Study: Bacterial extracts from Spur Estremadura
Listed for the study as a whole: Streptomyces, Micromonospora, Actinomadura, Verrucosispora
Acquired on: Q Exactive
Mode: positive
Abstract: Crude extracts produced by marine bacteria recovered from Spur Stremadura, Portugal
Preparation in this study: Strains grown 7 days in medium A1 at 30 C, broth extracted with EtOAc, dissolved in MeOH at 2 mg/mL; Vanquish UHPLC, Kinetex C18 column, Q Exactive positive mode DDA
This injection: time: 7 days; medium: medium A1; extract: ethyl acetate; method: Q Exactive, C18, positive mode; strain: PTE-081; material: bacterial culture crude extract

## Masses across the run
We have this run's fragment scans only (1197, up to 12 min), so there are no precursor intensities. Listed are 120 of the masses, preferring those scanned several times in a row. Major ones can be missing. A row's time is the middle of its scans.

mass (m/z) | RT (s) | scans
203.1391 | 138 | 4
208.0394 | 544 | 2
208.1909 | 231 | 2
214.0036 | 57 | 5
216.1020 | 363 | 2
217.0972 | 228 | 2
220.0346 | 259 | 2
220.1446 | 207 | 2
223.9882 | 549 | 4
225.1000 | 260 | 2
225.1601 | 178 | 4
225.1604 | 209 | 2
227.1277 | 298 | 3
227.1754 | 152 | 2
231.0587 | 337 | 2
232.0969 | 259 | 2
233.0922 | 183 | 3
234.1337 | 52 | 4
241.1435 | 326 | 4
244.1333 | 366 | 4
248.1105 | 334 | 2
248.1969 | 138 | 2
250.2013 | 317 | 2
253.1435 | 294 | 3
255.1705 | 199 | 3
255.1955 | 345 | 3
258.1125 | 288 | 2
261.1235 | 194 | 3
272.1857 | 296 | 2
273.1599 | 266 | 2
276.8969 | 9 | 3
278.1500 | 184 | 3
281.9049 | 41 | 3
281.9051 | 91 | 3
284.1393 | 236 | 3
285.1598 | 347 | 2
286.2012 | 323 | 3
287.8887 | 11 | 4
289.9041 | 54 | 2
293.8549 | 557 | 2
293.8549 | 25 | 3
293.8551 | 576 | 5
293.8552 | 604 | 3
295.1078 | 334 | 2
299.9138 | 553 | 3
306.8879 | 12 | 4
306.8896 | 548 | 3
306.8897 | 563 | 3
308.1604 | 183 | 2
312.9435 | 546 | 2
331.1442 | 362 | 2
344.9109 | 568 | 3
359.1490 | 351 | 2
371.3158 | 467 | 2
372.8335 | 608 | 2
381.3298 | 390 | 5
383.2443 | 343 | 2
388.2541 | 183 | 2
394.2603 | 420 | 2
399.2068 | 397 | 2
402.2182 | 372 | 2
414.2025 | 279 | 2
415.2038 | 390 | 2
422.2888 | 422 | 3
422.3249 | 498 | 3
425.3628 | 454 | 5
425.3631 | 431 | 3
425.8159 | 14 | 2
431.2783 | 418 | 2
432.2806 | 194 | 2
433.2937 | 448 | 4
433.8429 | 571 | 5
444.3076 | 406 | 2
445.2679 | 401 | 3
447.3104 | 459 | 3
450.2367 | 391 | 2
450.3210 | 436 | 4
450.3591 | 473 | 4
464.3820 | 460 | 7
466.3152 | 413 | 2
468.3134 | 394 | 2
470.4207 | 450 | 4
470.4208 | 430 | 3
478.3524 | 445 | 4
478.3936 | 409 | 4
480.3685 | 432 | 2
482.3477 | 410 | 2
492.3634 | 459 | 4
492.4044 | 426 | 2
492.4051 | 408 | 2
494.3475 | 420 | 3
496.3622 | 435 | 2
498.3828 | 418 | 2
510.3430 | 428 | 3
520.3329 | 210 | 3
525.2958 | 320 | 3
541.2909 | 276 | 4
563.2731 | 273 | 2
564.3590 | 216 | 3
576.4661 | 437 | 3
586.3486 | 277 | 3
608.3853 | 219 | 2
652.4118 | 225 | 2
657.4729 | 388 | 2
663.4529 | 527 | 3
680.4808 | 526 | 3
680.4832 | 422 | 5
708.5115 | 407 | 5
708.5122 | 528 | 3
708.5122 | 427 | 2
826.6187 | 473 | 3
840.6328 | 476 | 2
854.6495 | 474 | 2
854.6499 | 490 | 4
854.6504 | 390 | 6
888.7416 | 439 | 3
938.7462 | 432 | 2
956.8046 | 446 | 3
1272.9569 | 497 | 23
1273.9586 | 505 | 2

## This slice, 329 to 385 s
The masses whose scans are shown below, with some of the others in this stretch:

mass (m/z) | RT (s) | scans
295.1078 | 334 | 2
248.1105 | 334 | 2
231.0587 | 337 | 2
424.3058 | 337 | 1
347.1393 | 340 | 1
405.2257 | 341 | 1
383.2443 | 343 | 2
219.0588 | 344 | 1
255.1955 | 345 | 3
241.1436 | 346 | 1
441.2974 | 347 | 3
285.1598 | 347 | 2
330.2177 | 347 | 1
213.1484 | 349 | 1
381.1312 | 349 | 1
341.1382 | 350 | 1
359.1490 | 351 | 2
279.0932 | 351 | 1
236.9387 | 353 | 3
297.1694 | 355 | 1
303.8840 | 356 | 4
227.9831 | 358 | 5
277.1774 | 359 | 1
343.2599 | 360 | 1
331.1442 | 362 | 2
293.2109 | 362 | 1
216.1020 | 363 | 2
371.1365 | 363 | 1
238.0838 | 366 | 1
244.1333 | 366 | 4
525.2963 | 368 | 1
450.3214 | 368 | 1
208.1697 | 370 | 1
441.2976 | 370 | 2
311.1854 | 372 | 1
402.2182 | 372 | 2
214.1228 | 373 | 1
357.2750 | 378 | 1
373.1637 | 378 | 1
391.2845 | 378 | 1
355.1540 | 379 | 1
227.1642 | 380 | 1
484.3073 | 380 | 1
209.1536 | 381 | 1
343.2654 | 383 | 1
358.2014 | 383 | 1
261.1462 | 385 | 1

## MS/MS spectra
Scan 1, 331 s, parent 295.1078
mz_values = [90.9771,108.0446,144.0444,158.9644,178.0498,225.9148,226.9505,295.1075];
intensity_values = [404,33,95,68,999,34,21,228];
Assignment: Likely formula C17H14N2O3 ([M+H]+, ion C17H15N2O3+).
Fragment ions: 144.0444 C9H6NO+; 178.0498 C9H8NO3+; 295.1075 C17H15N2O3+ precursor

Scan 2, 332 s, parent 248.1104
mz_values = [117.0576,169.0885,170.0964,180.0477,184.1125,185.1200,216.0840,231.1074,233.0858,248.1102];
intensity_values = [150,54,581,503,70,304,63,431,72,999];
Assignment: The ion is C14H18NOS+. Likely class: Indoles and derivatives.
Fragment ions: 117.0576 C8H7N+•; 170.0964 C12H12N+ (C2H6OS lost); 180.0477 C9H10NOS+ (C5H8 lost); 184.1125 C13H14N+ (CH4OS lost); 185.1200 C13H15N+•; 216.0840 C13H14NS+ (CH4O lost); 231.1074 C14H17NS+•; 248.1102 C14H18NOS+ precursor

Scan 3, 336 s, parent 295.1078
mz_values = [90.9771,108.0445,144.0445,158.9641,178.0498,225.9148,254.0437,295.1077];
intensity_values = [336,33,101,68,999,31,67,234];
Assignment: Likely formula C17H14N2O3 ([M+H]+, ion C17H15N2O3+).
Fragment ions: 144.0445 C9H6NO+; 178.0498 C9H8NO3+; 295.1077 C17H15N2O3+ precursor

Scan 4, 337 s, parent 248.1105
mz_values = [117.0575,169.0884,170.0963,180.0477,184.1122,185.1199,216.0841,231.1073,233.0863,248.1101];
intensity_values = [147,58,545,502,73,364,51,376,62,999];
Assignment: The ion is C14H18NOS+. Likely class: Indoles and derivatives.
Fragment ions: 117.0575 C8H7N+•; 169.0884 C12H11N+•; 170.0963 C12H12N+ (C2H6OS lost); 180.0477 C9H10NOS+ (C5H8 lost); 184.1122 C13H14N+ (CH4OS lost); 185.1199 C13H15N+•; 216.0841 C13H14NS+ (CH4O lost); 231.1073 C14H17NS+•; 233.0863 C13H15NOS+•; 248.1101 C14H18NOS+ precursor

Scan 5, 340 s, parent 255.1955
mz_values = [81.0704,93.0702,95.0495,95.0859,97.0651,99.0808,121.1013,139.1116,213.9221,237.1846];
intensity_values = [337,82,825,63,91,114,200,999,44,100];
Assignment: The ion is C15H27O3+.
Fragment ions: 81.0704 C6H9+; 93.0702 C7H9+; 95.0495 C6H7O+; 95.0859 C7H11+; 97.0651 C6H9O+; 99.0808 C6H11O+; 121.1013 C9H13+; 139.1116 C9H15O+; 237.1846 C15H25O2+ (H2O lost)

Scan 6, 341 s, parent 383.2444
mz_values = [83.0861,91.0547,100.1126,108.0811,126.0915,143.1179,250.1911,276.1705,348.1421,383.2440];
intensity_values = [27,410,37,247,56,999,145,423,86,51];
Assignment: [M+H]+ of C22H30N4O2, probably 1-benzyl-3-[6-(benzylcarbamoylamino)hexyl]urea, O=C(NCCCCCCNC(=O)NCc1ccccc1)NCc1ccccc1. Likely class: Benzene and substituted derivatives.
Structure candidates for C22H30N4O2 [M+H]+, most likely first: 0.74 1-benzyl-3-[6-(benzylcarbamoylamino)hexyl]urea, O=C(NCCCCCCNC(=O)NCc1ccccc1)NCc1ccccc1; 0.26 other
Fragment ions: 91.0547 C7H7+ benzyl/tropylium; 108.0811 C7H10N+ from *NCc1ccccc1; 126.0915 C7H12NO+; 143.1179 C7H15N2O+; 250.1911 C14H24N3O+ from *NCCCCCCNC(=O)NCc1ccccc1; 276.1705 C15H22N3O2+ from *C(=O)NCCCCCCNC(=O)NCc1ccccc1; 383.2440 C22H31N4O2+ precursor

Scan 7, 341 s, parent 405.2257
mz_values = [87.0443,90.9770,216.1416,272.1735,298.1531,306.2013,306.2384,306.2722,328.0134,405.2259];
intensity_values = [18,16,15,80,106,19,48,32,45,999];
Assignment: Comes out with scan 6, and the two masses fit one molecule, C22H30N4O2, as [M+H]+ there and [M+Na]+ here. [M+Na]+ of C22H30N4O2; best candidate, uncertain: 1-benzyl-3-[6-(benzylcarbamoylamino)hexyl]urea, O=C(NCCCCCCNC(=O)NCc1ccccc1)NCc1ccccc1. Likely class: Benzene and substituted derivatives. Another ion of the same compound would help confirm this.
Fragment ions: 87.0443 C4H7O2+; 272.1735 C14H23N3NaO+; 298.1531 C15H21N3NaO2+; 405.2259 C22H30N4NaO2+ precursor

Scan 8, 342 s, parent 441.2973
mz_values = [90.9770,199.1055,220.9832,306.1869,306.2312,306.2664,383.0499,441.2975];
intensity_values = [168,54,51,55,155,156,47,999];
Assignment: Tentative composition C26H42NaO4+. A better scan would help confirm this.

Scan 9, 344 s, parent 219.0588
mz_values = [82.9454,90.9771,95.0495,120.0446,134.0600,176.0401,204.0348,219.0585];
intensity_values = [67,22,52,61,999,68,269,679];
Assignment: Likely formula C11H10N2OS ([M+H]+, ion C11H11N2OS+).
Structure candidates for C11H10N2OS [M+H]+, most likely first: 0.07 2-(3-methoxyphenyl)-1H-pyrimidine-6-thione, COc1cccc(-c2nccc(=S)[nH]2)c1; 0.05 2-(4-methoxyphenyl)-1H-pyrimidine-6-thione, COc1ccc(-c2nccc(=S)[nH]2)cc1; 0.88 other
Fragment ions: 95.0495 C6H7O+; 120.0446 C7H6NO+ (C4H5NS lost); 134.0600 C8H8NO+ (C3H3NS lost); 204.0348 C10H8N2OS+•; 219.0585 C11H11N2OS+ precursor

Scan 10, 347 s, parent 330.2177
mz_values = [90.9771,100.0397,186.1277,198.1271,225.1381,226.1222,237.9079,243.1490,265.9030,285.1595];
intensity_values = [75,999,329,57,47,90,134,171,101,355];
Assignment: Tentative composition C19H28N3O2+.
Fragment ions: 100.0397 C4H6NO2+; 186.1277 C13H16N+; 198.1271 C14H16N+; 225.1381 C15H17N2+; 226.1222 C15H16NO+; 243.1490 C15H19N2O+ (C4H9NO lost); 285.1595 C17H21N2O2+ (C2H7N lost)

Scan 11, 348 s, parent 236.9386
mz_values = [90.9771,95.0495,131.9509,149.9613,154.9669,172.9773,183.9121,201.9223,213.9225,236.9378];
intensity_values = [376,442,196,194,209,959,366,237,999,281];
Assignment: Reads as inorganic or metal-containing ion.

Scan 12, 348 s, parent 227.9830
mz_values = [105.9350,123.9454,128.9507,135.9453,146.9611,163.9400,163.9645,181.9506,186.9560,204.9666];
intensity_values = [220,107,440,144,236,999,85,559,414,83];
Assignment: Reads as inorganic or metal-containing ion.

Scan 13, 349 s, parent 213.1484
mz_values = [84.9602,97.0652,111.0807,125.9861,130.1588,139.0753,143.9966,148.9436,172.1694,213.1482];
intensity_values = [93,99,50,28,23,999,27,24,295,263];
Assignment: Likely formula C12H20O3 ([M+H]+, ion C12H21O3+).
Fragment ions: 97.0652 C6H9O+; 111.0807 C7H11O+; 139.0753 C8H11O2+ (C4H10O lost); 213.1482 C12H21O3+ precursor

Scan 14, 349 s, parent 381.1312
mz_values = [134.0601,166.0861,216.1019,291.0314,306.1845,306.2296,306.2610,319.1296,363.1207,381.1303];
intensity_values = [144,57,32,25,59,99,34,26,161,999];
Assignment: Tentative composition C20H22NaO6+. A better scan would help confirm this.

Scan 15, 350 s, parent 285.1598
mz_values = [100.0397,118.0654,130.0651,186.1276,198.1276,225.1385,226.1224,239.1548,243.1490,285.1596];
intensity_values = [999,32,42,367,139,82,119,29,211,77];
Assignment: The ion is C17H21N2O2+.
Fragment ions: 100.0397 C4H6NO2+; 130.0651 C9H8N+; 186.1276 C13H16N+ (C4H5NO2 lost); 198.1276 C14H16N+ (C3H5NO2 lost); 225.1385 C15H17N2+ (C2H4O2 lost); 226.1224 C15H16NO+ (C2H5NO lost); 243.1490 C15H19N2O+ (C2H2O lost); 285.1596 C17H21N2O2+ precursor

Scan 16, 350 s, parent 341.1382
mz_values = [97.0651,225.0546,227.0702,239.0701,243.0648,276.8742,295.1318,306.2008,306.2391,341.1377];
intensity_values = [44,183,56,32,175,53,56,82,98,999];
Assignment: The ion is C20H21O5+. Another ion of the same compound would help confirm this.
Fragment ions: 97.0651 C6H9O+; 225.0546 C14H9O3+; 227.0702 C14H11O3+; 239.0701 C15H11O3+; 243.0648 C14H11O4+ (C6H10O lost); 341.1377 C20H21O5+ precursor

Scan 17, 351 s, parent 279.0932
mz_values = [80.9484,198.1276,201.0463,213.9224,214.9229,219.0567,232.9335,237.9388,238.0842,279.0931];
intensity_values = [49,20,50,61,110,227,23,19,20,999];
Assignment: The ion is C18H16OP+.

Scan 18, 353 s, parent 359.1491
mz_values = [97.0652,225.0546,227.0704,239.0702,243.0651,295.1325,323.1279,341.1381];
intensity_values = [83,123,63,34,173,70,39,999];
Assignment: Likely formula C20H22O6 ([M+H]+, ion C20H23O6+).
Fragment ions: 97.0652 C6H9O+; 225.0546 C14H9O3+; 227.0704 C14H11O3+; 243.0651 C14H11O4+; 295.1325 C19H19O3+ (CH2O2 + H2O lost); 341.1381 C20H21O5+ (H2O lost)

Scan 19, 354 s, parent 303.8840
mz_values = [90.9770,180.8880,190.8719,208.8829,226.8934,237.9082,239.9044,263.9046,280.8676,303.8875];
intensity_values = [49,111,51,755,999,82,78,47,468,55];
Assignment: Reads as inorganic or metal-containing ion.

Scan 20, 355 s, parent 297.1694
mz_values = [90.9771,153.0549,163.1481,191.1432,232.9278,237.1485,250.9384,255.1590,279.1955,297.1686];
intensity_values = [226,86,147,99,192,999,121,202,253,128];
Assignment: Likely formula C16H24O5 ([M+H]+, ion C16H25O5+).
Fragment ions: 153.0549 C8H9O3+; 163.1481 C12H19+; 191.1432 C13H19O+; 237.1485 C14H21O3+ (C2H4O2 lost); 255.1590 C14H23O4+ (C2H2O lost); 297.1686 C16H25O5+ precursor

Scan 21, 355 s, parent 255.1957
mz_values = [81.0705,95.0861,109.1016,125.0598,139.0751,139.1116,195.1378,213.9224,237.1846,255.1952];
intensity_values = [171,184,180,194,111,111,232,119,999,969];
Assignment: The ion is C15H27O3+.
Fragment ions: 81.0705 C6H9+; 95.0861 C7H11+; 109.1016 C8H13+; 125.0598 C7H9O2+; 139.0751 C8H11O2+; 139.1116 C9H15O+; 195.1378 C12H19O2+ (C3H8O lost); 237.1846 C15H25O2+ (H2O lost); 255.1952 C15H27O3+ precursor

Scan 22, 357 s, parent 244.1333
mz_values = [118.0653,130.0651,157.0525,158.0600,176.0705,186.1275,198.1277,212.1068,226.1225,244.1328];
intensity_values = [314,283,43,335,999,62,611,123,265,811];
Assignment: Likely formula C15H17NO2 ([M+H]+, ion C15H18NO2+). Likely class: Indoles and derivatives.
Fragment ions: 118.0653 C8H8N+; 130.0651 C9H8N+; 158.0600 C10H8NO+ (C5H10O lost); 176.0705 C10H10NO2+ (C5H8 lost); 186.1275 C13H16N+ (C2H2O2 lost); 198.1277 C14H16N+ (CH2O2 lost); 212.1068 C14H14NO+ (CH4O lost); 226.1225 C15H16NO+ (H2O lost); 244.1328 C15H18NO2+ precursor

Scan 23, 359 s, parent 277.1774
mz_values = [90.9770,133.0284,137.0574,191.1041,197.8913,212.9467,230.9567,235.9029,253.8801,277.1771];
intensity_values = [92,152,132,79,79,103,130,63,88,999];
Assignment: Tentative composition C15H26NaO3+.

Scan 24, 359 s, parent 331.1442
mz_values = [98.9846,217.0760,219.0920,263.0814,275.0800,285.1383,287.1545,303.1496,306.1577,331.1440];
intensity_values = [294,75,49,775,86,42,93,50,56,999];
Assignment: Likely formula C21H18N2O2 ([M+H]+, ion C21H19N2O2+).
Fragment ions: 217.0760 C15H9N2+; 219.0920 C15H11N2+; 263.0814 C16H11N2O2+ (C5H8 lost); 285.1383 C20H17N2+ (CH2O2 lost); 287.1545 C20H19N2+ (CO2 lost); 303.1496 C20H19N2O+ (CO lost); 331.1440 C21H19N2O2+ precursor

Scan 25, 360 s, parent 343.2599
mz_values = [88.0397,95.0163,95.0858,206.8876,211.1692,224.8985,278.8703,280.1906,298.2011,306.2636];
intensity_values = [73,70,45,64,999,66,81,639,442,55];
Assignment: Candidate ion formulas, none certain: C18H35N2O4+, score 0.67. If right, neutral C18H34N2O4, [M+H]+. Under C18H35N2O4+: peaks explained: 298.2011 C16H28NO4+, 280.1906 C16H26NO3+, 211.1692 C13H23O2+, 95.0858 C7H11+, 88.0397 C3H6NO2+.

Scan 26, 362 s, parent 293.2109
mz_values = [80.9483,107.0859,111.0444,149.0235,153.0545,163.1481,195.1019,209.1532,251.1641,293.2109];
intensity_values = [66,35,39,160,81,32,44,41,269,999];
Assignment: Tentative composition C18H29O3+.
Fragment ions: 107.0859 C8H11+; 111.0444 C6H7O2+; 153.0545 C8H9O3+; 163.1481 C12H19+; 195.1019 C11H15O3+ (C7H14 lost); 209.1532 C13H21O2+ (C5H8O lost); 251.1641 C15H23O3+ (C3H6 lost); 293.2109 C18H29O3+ precursor

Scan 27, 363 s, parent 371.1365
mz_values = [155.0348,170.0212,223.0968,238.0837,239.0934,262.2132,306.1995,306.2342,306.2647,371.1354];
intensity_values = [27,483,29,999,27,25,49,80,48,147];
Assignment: Candidate ion formulas, none certain: C16H24N2O6P+, score 0.40.

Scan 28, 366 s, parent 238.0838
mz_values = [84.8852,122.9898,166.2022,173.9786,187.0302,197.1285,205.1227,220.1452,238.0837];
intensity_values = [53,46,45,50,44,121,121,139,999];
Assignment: The ion is C13H13NNaO2+. Another ion of the same compound would help confirm this.

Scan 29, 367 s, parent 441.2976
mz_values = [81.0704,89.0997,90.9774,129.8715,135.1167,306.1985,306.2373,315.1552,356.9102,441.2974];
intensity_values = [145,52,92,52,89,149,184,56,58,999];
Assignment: Tentative composition C26H42NaO4+. A better scan would help confirm this.

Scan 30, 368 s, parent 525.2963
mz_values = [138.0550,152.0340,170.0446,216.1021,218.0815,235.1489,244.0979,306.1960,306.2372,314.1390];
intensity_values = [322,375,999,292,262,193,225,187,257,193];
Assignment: Tentative composition C30H41N2O6+. A better scan would help confirm this.
Structure candidates for C30H40N2O6 [M+H]+, most likely first: 0.07 Ikarugamycin epoxide, COC(C)C1C(C)CC2C3CC4C=CC(=O)C5=C(O)C(CCCNC(=O)C=CCC4C2C2OC2C31)NC5=O; 0.05 COC(C)C1C(C)CC2C3CC4C=CC(=O)C56CC(CCNC(=O)C=CCC4C3C3OC3C21)C(NC5=O)O6; 0.03 COC(C)C1C(C)CC2C3CC4C=CC(=O)C5=C(O)C(CCCNC(=O)C=CCC4C3C3OC3C21)NC5=O (in silico); 0.85 other
Fragment ions: 138.0550 C7H8NO2+; 152.0340 C7H6NO3+; 170.0446 C7H8NO4+; 216.1021 C13H14NO2+; 218.0815 C12H12NO3+; 235.1489 C18H19+; 244.0979 C14H14NO3+; 306.1960 C17H26N2O3+•; 314.1390 C18H20NO4+

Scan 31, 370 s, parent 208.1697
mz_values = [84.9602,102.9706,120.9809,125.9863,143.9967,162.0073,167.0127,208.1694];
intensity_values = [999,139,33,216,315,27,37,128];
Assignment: Tentative composition C13H22NO+. Another ion of the same compound would help confirm this. Some main peaks are unassigned, so the spectrum may be mixed.

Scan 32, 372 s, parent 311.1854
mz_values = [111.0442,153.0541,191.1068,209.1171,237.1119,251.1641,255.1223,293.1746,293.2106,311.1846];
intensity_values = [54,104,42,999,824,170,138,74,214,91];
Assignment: Tentative composition C17H27O5+.
Fragment ions: 111.0442 C6H7O2+; 153.0541 C8H9O3+; 191.1068 C12H15O2+; 209.1171 C12H17O3+; 237.1119 C13H17O4+ (C4H10O lost); 251.1641 C15H23O3+ (C2H4O2 lost); 255.1223 C13H19O5+ (C4H8 lost); 293.1746 C17H25O4+ (H2O lost); 311.1846 C17H27O5+ precursor

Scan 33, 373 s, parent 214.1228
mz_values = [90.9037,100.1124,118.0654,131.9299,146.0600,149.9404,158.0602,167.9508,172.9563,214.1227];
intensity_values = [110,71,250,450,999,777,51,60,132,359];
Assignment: Tentative composition C14H16NO+.

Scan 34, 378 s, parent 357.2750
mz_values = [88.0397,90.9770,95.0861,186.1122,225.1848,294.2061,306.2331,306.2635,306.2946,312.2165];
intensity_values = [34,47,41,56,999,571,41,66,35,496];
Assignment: Formula only (level 4): C19H36N2O4, [M+H]+.
Fragment ions: 95.0861 C7H11+; 186.1122 C9H16NO3+; 225.1848 C14H25O2+; 294.2061 C17H28NO3+; 312.2165 C17H30NO4+ (C2H7N lost)

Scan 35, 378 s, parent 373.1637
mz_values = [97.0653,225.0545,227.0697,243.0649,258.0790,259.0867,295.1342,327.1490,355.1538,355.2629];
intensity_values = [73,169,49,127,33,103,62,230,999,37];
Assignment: Likely formula C21H24O6 ([M+H]+, ion C21H25O6+).
Fragment ions: 97.0653 C6H9O+; 225.0545 C14H9O3+; 227.0697 C14H11O3+; 243.0649 C14H11O4+; 295.1342 C19H19O3+ (C2H6O3 lost); 355.1538 C21H23O5+ (H2O lost)

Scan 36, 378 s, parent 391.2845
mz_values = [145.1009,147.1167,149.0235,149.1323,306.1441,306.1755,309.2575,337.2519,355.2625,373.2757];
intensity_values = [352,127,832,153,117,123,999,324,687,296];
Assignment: [M+H]+ of 12-Ketolithocholic acid (C24H38O4); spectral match. CC(CCC(=O)O)C1CCC2C3CCC4CC(O)CCC4(C)C3CC(=O)C12C. Compound class: Lipids and lipid-like molecules > Steroids and steroid derivatives.
Fragment ions: 145.1009 C11H13+; 147.1167 C11H15+; 149.0235 C8H5O3+; 149.1323 C11H17+; 309.2575 C23H33+; 337.2519 C24H33O+ (3 H2O lost); 355.2625 C24H35O2+ (2 H2O lost); 373.2757 C24H37O3+ (H2O lost)

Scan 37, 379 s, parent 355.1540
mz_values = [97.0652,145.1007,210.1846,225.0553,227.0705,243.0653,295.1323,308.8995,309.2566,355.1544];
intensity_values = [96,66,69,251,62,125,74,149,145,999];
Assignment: Tentative composition C21H23O5+.
Fragment ions: 97.0652 C6H9O+; 145.1007 C11H13+; 225.0553 C14H9O3+; 227.0705 C14H11O3+; 243.0653 C14H11O4+; 295.1323 C19H19O3+ (C2H4O2 lost); 355.1544 C21H23O5+ precursor

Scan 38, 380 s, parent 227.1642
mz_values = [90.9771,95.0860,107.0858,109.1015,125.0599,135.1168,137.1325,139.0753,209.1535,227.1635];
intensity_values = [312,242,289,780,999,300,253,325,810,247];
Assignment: The ion is C13H23O3+.
Fragment ions: 95.0860 C7H11+; 107.0858 C8H11+; 109.1015 C8H13+; 125.0599 C7H9O2+; 135.1168 C10H15+ (C3H8O3 lost); 137.1325 C10H17+ (C3H6O3 lost); 139.0753 C8H11O2+ (C5H12O lost); 209.1535 C13H21O2+ (H2O lost); 227.1635 C13H23O3+ precursor

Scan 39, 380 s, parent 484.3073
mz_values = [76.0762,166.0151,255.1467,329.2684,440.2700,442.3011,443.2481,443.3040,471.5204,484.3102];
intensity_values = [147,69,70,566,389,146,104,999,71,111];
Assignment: By mass alone: 76.0762 C3H10NO+.

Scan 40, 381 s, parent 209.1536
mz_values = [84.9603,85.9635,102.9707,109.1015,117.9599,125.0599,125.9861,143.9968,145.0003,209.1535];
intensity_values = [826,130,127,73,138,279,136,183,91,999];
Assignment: The ion is C13H21O2+. A better scan would help confirm this. Some main peaks are unassigned, so the spectrum may be mixed.

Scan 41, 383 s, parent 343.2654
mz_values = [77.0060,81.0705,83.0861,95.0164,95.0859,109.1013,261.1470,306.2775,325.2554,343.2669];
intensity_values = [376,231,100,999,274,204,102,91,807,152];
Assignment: Likely formula C20H38O2S ([M+H]+, ion C20H39O2S+).
Structure candidates for C20H38O2S [M+H]+, most likely first: 0.18 CCCCCC=CCC=CCCCCCCCCS(=O)CCO (in silico); 0.82 other
Fragment ions: 77.0060 C2H5OS+; 81.0705 C6H9+; 83.0861 C6H11+; 95.0164 C2H7O2S+; 95.0859 C7H11+; 109.1013 C8H13+; 325.2554 C20H37OS+ (H2O lost); 343.2669 C20H39O2S+ precursor

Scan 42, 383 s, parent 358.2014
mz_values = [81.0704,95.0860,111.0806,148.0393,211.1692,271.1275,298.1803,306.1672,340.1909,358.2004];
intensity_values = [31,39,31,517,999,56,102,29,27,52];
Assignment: The ion is C21H28NO4+.
Fragment ions: 148.0393 C8H6NO2+; 211.1692 C13H23O2+; 298.1803 C19H24NO2+ (C2H4O2 lost); 358.2004 C21H28NO4+ precursor

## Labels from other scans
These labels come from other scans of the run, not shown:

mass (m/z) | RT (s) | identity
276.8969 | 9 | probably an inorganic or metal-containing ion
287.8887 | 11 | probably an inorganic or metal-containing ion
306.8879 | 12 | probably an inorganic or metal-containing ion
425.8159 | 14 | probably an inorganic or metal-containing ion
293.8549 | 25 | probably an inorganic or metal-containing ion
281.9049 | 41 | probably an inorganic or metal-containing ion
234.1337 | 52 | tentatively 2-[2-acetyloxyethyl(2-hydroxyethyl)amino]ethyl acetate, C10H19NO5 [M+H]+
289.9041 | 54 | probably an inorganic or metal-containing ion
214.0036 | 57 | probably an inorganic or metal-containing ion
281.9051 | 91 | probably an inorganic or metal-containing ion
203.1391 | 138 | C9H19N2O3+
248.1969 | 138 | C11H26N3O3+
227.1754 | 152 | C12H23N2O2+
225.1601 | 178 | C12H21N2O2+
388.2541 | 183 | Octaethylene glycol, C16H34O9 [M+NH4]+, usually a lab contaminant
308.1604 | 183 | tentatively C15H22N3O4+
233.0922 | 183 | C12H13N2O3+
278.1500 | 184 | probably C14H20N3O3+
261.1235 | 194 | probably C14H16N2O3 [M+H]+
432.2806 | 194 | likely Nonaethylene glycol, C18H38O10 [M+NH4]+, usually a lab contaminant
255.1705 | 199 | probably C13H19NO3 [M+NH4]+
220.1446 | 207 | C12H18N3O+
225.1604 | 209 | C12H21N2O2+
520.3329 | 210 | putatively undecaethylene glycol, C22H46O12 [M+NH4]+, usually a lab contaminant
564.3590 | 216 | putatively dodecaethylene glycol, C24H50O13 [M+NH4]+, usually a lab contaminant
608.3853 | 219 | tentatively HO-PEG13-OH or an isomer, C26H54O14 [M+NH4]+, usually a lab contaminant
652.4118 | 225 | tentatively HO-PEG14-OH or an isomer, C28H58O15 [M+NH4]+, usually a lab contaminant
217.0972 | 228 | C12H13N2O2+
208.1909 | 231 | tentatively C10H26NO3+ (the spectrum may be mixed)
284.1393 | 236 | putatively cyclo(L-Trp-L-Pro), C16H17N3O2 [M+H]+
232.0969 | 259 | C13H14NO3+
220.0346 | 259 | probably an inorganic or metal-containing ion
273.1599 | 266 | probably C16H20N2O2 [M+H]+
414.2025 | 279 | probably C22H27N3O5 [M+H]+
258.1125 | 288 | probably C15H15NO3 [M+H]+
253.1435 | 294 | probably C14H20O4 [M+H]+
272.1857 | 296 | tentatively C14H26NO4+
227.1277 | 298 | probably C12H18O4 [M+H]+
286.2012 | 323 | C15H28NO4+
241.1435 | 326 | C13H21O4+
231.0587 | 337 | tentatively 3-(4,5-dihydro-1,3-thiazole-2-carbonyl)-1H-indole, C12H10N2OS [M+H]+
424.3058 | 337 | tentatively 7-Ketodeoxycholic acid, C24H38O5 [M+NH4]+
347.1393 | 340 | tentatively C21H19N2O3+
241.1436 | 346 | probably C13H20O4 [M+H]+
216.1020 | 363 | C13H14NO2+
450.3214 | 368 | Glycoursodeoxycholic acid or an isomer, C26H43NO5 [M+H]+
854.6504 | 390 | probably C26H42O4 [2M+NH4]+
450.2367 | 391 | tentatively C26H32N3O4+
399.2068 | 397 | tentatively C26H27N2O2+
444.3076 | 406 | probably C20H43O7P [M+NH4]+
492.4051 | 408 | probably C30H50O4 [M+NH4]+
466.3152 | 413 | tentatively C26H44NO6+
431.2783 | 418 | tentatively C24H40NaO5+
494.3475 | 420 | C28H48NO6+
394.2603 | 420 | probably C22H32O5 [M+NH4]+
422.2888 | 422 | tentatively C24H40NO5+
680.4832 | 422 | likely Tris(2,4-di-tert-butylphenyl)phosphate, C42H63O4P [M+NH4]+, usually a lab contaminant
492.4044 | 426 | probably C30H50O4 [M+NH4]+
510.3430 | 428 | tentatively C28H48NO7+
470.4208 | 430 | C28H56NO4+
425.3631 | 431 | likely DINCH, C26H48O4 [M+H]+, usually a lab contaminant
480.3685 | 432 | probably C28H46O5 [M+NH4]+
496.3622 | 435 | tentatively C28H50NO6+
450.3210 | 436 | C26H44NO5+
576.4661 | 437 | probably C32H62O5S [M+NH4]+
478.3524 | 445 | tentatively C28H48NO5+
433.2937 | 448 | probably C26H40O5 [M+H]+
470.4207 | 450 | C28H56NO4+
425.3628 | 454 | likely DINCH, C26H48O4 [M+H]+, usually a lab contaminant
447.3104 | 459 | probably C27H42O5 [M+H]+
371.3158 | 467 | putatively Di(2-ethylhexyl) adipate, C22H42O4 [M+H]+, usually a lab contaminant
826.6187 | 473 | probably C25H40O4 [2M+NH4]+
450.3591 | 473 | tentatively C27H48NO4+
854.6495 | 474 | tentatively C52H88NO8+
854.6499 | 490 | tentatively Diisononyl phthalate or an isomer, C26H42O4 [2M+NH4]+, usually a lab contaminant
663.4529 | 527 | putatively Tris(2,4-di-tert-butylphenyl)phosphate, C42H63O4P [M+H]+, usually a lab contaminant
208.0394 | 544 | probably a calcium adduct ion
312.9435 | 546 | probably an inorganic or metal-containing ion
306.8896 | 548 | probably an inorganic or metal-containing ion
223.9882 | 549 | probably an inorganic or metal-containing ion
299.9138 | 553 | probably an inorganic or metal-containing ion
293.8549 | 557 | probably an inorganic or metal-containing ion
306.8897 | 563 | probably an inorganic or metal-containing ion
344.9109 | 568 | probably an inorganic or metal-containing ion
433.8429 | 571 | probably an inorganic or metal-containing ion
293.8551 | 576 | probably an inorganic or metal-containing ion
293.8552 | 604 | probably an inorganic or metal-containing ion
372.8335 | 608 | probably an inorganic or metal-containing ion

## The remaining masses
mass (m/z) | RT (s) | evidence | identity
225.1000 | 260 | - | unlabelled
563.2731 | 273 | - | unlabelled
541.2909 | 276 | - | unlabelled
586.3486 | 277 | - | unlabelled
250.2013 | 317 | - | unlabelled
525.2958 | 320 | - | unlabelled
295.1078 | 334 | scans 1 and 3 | probably C17H14N2O3 [M+H]+
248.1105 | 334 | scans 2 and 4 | C14H18NOS+
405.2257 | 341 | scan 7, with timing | probably [M+Na]+ of the molecule that gives 383.2443 (C22H30N4O2), usually a lab contaminant
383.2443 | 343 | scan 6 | likely 1-benzyl-3-[6-(benzylcarbamoylamino)hexyl]urea, C22H30N4O2 [M+H]+, usually a lab contaminant
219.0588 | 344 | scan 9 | probably C11H10N2OS [M+H]+
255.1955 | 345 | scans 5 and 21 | C15H27O3+
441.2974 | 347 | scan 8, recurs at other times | tentatively C26H42NaO4+ (perhaps background, or a peak's tail)
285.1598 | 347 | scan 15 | C17H21N2O2+
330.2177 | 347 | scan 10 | tentatively C19H28N3O2+
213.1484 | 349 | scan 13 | probably C12H20O3 [M+H]+
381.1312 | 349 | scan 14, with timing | probably [M+Na]+ of the molecule that gives 359.1490 (C20H22O6)
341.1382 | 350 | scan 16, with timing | probably [M+H-H2O]+ of the molecule that gives 359.1490 (C20H22O6)
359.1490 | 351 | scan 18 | probably C20H22O6 [M+H]+
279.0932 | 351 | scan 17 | probably C18H16OP+
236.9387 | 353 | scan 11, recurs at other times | probably an inorganic or metal-containing ion (perhaps background, or a peak's tail)
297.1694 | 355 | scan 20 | probably C16H24O5 [M+H]+
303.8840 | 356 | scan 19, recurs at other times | probably an inorganic or metal-containing ion (perhaps background, or a peak's tail)
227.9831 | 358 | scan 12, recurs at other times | probably an inorganic or metal-containing ion (perhaps background, or a peak's tail)
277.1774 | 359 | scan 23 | tentatively C15H26NaO3+
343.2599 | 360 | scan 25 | unlabelled
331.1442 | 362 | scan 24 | probably C21H18N2O2 [M+H]+
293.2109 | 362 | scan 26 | tentatively C18H29O3+
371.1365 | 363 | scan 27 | unlabelled
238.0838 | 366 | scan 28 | probably C13H13NNaO2+
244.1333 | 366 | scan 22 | probably C15H17NO2 [M+H]+
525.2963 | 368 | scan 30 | tentatively C30H41N2O6+
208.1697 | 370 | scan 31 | tentatively C13H22NO+ (the spectrum may be mixed)
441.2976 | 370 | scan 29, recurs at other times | tentatively C26H42NaO4+ (perhaps background, or a peak's tail)
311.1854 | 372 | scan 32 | tentatively C17H27O5+
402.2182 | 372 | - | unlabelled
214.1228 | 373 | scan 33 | tentatively C14H16NO+
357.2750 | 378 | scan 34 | probably C19H36N2O4 [M+H]+
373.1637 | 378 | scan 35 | probably C21H24O6 [M+H]+
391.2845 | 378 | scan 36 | putatively 12-Ketolithocholic acid, C24H38O4 [M+H]+
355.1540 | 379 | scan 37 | tentatively C21H23O5+
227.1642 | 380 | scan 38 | C13H23O3+
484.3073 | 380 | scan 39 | unlabelled
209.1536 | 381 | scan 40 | probably C13H21O2+ (the spectrum may be mixed)
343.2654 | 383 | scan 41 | probably C20H38O2S [M+H]+
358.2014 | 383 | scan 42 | C21H28NO4+
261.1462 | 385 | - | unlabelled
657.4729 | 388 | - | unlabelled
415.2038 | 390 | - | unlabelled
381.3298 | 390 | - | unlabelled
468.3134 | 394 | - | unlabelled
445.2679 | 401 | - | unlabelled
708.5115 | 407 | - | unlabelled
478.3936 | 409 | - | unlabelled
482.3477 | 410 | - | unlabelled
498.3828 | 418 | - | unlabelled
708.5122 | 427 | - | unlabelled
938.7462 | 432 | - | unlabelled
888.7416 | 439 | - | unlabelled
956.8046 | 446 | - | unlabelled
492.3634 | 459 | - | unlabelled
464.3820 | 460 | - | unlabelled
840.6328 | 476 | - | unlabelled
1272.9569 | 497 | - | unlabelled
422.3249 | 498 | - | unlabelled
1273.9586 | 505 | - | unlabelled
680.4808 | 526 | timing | probably [M+NH4]+ of the molecule that gives 663.4529 (putatively Tris(2,4-di-tert-butylphenyl)phosphate), usually a lab contaminant
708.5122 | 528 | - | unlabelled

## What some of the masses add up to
- At 343 s, 2 masses probably come from one molecule, likely 1-benzyl-3-[6-(benzylcarbamoylamino)hexyl]urea (C22H30N4O2), usually a lab contaminant: 383.2443 [M+H]+ and 405.2257 [M+Na]+.
- At 351 s, 3 masses probably come from one molecule, C20H22O6: 359.1490 [M+H]+, 381.1312 [M+Na]+ and 341.1382 [M+H-H2O]+.
- At 527 s, 2 masses probably come from one molecule, putatively Tris(2,4-di-tert-butylphenyl)phosphate (C42H63O4P), usually a lab contaminant: 663.4529 [M+H]+ and 680.4808 [M+NH4]+.